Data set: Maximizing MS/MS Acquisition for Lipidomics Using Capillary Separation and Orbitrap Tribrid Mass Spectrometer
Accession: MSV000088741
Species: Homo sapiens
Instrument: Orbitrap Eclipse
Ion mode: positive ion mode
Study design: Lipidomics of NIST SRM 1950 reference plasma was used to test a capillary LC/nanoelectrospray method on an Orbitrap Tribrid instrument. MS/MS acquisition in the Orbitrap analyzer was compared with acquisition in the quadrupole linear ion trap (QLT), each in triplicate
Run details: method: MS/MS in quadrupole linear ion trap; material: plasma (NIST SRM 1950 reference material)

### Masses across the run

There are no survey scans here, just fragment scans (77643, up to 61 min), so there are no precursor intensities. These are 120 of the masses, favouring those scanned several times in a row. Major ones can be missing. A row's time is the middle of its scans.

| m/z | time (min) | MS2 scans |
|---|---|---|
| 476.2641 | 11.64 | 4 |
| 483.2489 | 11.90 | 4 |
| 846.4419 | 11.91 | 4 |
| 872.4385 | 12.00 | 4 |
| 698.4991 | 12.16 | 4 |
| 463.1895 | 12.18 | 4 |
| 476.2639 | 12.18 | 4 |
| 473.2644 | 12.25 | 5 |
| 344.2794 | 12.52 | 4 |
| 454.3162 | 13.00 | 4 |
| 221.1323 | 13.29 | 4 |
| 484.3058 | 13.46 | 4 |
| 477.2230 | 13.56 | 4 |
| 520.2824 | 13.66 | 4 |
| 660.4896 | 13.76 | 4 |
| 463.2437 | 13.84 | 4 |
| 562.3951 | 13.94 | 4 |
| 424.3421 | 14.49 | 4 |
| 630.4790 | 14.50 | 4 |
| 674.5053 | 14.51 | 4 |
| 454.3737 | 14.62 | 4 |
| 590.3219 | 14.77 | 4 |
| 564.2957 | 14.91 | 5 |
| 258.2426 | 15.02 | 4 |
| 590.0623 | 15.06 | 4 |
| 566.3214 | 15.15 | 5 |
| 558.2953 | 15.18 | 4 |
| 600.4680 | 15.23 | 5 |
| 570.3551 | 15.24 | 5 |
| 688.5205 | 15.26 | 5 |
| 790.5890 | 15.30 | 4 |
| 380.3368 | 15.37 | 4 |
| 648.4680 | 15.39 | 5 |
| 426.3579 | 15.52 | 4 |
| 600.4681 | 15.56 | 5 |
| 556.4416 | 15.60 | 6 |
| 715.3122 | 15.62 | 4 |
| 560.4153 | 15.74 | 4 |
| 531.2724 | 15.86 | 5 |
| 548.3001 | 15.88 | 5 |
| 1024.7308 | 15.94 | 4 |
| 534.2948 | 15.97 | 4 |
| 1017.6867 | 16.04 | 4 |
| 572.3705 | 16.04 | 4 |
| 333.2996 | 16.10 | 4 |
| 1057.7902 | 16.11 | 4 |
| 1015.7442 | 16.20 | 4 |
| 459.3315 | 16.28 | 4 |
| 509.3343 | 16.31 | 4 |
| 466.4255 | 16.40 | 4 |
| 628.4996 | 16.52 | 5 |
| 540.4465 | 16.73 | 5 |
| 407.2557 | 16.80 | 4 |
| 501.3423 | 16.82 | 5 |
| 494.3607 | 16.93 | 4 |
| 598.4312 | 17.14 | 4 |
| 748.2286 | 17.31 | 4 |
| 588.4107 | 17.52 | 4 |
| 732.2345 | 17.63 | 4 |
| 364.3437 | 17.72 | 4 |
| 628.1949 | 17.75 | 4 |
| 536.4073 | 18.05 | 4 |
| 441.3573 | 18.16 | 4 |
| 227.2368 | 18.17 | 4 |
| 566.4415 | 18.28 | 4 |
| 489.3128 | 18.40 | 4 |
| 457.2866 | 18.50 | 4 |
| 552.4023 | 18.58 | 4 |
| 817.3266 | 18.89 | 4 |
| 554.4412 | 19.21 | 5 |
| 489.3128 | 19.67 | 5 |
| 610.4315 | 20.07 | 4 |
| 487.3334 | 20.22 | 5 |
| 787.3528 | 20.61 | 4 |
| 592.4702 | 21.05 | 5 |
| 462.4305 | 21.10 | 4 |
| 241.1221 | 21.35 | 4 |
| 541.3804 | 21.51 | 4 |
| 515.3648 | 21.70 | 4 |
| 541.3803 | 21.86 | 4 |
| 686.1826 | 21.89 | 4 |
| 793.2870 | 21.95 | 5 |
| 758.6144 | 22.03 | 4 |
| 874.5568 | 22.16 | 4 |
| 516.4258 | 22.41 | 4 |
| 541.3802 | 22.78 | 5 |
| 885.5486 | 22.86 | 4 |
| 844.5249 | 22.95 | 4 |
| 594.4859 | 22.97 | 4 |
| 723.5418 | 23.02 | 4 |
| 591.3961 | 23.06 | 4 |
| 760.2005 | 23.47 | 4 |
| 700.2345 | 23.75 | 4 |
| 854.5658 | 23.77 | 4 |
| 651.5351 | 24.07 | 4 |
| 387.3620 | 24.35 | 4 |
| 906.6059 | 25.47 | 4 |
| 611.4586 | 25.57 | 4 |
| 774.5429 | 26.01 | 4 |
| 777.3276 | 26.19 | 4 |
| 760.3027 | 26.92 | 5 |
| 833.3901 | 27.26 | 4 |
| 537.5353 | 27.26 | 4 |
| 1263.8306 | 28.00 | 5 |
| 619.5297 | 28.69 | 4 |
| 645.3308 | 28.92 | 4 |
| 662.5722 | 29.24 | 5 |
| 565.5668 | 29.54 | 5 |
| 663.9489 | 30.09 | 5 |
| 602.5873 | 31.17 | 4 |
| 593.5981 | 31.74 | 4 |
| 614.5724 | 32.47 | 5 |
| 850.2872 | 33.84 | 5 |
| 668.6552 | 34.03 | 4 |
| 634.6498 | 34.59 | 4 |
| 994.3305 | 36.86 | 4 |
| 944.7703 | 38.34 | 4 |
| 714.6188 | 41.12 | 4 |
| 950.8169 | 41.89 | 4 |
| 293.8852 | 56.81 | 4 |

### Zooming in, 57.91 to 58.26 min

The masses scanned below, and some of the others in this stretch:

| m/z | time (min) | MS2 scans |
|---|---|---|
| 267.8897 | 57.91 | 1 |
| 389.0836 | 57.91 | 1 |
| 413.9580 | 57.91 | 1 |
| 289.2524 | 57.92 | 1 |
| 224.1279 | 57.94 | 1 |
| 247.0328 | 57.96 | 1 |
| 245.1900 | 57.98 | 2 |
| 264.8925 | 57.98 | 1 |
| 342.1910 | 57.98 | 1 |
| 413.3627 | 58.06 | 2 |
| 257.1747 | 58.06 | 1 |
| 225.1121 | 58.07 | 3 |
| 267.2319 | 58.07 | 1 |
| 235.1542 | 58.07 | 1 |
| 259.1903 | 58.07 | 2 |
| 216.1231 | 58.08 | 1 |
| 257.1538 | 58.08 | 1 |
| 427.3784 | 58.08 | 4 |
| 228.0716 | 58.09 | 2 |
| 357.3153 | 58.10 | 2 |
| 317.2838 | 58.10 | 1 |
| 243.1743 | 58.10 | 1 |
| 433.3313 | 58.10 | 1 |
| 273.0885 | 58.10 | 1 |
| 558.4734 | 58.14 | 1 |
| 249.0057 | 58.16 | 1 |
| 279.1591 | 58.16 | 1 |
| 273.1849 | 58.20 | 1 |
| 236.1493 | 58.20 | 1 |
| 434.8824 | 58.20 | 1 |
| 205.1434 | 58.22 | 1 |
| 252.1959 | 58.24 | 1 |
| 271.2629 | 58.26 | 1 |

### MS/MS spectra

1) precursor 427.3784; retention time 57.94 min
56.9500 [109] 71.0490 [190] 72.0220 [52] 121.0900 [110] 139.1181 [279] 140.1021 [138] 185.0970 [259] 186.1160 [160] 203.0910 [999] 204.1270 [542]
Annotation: Composition C26H51O4+; not identified further. A better scan would help confirm this. Much of the strong signal is not assigned to this ion.

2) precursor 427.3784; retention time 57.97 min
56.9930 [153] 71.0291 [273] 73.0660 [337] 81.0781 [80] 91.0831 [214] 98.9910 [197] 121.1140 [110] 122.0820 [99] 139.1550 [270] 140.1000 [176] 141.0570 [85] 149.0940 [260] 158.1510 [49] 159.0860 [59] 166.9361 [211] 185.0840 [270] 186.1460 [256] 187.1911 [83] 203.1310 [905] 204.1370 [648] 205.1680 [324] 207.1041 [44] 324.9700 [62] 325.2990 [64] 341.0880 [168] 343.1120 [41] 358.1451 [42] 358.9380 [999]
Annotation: Composition C26H51O4+; not identified further. A better scan would help confirm this. Much of the strong signal is not assigned to this ion.

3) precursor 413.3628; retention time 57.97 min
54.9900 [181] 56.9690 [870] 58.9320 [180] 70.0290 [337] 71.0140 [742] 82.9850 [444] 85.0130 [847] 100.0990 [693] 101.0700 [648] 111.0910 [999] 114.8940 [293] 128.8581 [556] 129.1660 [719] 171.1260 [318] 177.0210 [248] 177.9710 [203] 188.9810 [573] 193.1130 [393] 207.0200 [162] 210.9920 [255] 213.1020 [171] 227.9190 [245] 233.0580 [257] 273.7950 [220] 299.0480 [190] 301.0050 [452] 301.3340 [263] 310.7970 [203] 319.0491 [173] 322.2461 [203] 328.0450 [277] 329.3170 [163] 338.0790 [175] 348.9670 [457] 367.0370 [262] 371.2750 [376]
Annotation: Formula: undetermined. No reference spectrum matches.

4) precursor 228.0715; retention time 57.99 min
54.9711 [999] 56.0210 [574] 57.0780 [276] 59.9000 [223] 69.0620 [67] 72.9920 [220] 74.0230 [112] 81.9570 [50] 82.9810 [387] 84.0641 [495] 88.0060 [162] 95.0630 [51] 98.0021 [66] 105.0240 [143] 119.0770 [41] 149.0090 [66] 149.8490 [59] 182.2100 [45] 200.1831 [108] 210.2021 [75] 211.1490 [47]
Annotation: Formula: undetermined. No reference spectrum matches.

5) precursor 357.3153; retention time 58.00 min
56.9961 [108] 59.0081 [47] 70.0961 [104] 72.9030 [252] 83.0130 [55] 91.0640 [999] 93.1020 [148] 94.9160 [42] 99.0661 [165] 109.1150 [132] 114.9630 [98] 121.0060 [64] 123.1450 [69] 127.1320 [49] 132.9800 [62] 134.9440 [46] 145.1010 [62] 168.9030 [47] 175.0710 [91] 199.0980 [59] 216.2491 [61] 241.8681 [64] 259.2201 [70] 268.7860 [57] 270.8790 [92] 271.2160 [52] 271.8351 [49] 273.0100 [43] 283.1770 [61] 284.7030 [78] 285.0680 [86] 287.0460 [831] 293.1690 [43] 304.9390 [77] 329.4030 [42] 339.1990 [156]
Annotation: Formula: undetermined. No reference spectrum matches.

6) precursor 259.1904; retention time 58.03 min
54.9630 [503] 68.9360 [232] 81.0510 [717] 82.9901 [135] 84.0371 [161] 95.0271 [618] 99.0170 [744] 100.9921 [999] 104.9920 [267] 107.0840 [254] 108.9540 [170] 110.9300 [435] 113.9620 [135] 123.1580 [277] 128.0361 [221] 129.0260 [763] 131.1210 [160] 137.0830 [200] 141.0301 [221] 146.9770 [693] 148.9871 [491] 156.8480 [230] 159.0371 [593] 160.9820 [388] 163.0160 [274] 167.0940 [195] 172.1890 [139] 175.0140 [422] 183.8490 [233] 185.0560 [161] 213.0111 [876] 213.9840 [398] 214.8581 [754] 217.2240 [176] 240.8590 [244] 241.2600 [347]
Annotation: Best ion formula, uncertain: C14H27O4+. Much of the strong signal is not assigned to this ion.

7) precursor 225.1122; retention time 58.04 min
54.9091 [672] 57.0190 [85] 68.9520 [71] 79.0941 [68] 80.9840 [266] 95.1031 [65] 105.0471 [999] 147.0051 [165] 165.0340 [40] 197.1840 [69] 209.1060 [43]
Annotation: Composition C12H17O4+; not identified further. A better scan would help confirm this.

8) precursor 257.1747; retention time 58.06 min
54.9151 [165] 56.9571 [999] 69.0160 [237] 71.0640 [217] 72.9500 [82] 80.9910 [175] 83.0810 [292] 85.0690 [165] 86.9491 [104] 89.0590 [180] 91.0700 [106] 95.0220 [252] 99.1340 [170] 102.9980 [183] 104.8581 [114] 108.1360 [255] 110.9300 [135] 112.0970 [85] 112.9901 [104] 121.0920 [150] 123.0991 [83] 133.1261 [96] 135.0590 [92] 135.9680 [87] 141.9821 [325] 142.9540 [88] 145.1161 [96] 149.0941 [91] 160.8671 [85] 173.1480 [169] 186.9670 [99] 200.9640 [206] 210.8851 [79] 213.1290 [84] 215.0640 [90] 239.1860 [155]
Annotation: Formula: undetermined. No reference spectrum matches.

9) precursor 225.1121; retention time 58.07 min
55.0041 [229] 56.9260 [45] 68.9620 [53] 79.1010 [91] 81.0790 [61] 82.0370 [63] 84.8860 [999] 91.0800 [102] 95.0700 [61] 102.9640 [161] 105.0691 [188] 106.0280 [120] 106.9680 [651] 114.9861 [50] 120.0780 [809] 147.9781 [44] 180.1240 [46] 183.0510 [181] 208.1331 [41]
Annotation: Composition C12H17O4+; not identified further. A better scan would help confirm this. Much of the strong signal is not assigned to this ion.

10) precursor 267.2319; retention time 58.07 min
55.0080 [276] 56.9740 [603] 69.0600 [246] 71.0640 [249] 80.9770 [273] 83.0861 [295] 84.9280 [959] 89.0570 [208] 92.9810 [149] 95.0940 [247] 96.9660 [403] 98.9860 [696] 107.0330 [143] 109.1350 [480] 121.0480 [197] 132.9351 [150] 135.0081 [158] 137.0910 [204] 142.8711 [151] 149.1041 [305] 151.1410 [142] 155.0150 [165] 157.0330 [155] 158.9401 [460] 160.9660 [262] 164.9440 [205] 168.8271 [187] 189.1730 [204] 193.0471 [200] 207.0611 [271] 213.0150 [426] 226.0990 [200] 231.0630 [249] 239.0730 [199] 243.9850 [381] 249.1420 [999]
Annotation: Best ion formula, uncertain: C17H31O2+. Much of the strong signal is not assigned to this ion.

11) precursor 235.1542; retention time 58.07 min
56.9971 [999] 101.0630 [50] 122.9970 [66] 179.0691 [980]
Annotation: Ion C11H23O5+, likely [M+H]+ of C11H22O5; structure open. A better scan would help confirm this. (p = 0.78).
Peak formulas, by exact mass: 56.9971 C2HO2+

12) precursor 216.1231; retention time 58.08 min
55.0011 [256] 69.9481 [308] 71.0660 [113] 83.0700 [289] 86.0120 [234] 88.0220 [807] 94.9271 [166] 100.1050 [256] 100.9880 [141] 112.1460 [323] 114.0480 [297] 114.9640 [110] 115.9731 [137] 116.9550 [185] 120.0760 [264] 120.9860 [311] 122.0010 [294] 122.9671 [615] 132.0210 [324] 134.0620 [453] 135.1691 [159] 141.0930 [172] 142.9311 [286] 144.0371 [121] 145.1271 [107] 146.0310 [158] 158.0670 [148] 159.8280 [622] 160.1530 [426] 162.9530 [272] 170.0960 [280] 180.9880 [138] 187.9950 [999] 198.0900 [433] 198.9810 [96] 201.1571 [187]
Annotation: Best ion formula, uncertain: C10H18NO4+. Much of the strong signal is not assigned to this ion.

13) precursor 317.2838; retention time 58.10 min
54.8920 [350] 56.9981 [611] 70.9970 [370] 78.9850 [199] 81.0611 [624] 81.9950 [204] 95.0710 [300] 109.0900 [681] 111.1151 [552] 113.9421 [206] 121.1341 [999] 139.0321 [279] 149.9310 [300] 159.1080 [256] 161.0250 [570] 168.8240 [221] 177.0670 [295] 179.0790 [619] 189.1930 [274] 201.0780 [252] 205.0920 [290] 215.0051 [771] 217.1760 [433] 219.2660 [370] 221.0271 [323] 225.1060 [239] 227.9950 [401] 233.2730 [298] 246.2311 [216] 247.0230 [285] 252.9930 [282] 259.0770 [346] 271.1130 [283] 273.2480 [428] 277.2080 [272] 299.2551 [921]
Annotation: Formula: undetermined. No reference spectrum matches.

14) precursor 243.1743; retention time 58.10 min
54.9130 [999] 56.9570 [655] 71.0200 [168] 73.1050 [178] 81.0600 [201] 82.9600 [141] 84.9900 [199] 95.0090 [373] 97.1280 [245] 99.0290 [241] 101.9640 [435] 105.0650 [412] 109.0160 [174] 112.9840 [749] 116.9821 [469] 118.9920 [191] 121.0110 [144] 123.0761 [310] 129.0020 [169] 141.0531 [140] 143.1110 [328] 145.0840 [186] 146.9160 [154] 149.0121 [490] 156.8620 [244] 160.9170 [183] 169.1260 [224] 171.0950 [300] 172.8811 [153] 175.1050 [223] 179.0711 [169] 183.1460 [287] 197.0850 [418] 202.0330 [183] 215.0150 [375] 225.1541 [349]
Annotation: Formula: undetermined. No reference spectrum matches.

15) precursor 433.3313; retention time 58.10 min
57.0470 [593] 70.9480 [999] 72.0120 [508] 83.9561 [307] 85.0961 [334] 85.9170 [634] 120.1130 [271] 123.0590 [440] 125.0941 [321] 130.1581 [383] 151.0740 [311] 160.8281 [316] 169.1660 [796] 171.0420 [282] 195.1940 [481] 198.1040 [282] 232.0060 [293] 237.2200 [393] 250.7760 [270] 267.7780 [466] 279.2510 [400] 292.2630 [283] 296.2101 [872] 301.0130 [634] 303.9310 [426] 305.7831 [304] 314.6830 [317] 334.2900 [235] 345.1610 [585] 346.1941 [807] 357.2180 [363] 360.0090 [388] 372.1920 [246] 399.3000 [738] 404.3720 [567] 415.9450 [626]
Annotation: Best ion formula, uncertain: C27H45O4+. A better scan would help confirm this. Much of the strong signal is not assigned to this ion.

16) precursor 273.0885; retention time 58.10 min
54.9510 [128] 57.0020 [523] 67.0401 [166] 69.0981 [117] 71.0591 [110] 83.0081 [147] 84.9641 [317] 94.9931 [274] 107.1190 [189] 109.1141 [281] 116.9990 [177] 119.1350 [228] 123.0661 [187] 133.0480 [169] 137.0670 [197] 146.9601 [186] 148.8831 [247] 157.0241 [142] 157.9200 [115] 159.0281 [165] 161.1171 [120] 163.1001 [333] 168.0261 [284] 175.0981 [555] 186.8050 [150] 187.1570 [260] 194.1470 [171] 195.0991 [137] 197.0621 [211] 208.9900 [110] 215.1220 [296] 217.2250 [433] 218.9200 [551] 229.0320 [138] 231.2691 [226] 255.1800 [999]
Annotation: Formula: undetermined. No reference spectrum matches.

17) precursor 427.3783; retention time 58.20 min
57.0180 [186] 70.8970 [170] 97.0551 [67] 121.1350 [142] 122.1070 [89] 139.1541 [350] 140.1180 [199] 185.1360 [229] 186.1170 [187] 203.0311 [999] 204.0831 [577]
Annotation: Composition C26H51O4+; not identified further. A better scan would help confirm this. Much of the strong signal is not assigned to this ion.

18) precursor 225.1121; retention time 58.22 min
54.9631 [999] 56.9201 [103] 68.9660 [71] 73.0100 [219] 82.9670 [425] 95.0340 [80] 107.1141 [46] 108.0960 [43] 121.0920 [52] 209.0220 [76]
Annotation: Composition C12H17O4+; not identified further. A better scan would help confirm this. Much of the strong signal is not assigned to this ion.

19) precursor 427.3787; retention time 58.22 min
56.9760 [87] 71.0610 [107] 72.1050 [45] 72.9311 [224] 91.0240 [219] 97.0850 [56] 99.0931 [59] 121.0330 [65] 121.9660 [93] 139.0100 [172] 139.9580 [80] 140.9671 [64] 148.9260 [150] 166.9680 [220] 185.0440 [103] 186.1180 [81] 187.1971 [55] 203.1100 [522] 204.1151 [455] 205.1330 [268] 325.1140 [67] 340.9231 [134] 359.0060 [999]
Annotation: Composition C26H51O4+; not identified further. A better scan would help confirm this. Much of the strong signal is not assigned to this ion.

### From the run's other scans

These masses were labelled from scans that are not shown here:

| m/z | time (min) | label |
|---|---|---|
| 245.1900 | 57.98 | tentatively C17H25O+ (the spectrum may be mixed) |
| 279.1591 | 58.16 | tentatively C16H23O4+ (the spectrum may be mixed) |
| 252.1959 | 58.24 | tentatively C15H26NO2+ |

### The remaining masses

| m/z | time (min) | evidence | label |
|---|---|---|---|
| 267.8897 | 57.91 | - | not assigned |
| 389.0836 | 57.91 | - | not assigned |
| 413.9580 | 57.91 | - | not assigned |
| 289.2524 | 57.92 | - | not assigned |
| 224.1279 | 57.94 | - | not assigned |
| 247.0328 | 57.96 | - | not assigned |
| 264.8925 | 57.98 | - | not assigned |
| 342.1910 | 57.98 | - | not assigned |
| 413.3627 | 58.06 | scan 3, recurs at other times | not assigned (perhaps background, or a peak's tail) |
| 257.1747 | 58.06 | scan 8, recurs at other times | not assigned (perhaps background, or a peak's tail) |
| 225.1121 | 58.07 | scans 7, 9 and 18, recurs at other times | probably C12H17O4+ (perhaps background, or a peak's tail) |
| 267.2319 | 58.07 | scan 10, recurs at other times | tentatively C17H31O2+ (the spectrum may be mixed) (perhaps background, or a peak's tail) |
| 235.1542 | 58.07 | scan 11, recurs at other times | probably C11H22O5 [M+H]+ (perhaps background, or a peak's tail) |
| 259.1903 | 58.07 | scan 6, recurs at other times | tentatively C14H27O4+ (the spectrum may be mixed) (perhaps background, or a peak's tail) |
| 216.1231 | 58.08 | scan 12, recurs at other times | tentatively C10H18NO4+ (the spectrum may be mixed) (perhaps background, or a peak's tail) |
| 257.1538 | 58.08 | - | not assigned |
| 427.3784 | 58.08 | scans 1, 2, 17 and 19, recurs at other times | probably C26H51O4+ (the spectrum may be mixed) (perhaps background, or a peak's tail) |
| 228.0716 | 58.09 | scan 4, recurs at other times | not assigned (perhaps background, or a peak's tail) |
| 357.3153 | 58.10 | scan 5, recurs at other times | not assigned (perhaps background, or a peak's tail) |
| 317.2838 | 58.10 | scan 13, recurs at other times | not assigned (perhaps background, or a peak's tail) |
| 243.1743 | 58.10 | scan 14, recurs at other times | not assigned (perhaps background, or a peak's tail) |
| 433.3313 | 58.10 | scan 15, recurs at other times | tentatively C27H45O4+ (the spectrum may be mixed) (perhaps background, or a peak's tail) |
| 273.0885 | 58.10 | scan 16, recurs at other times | not assigned (perhaps background, or a peak's tail) |
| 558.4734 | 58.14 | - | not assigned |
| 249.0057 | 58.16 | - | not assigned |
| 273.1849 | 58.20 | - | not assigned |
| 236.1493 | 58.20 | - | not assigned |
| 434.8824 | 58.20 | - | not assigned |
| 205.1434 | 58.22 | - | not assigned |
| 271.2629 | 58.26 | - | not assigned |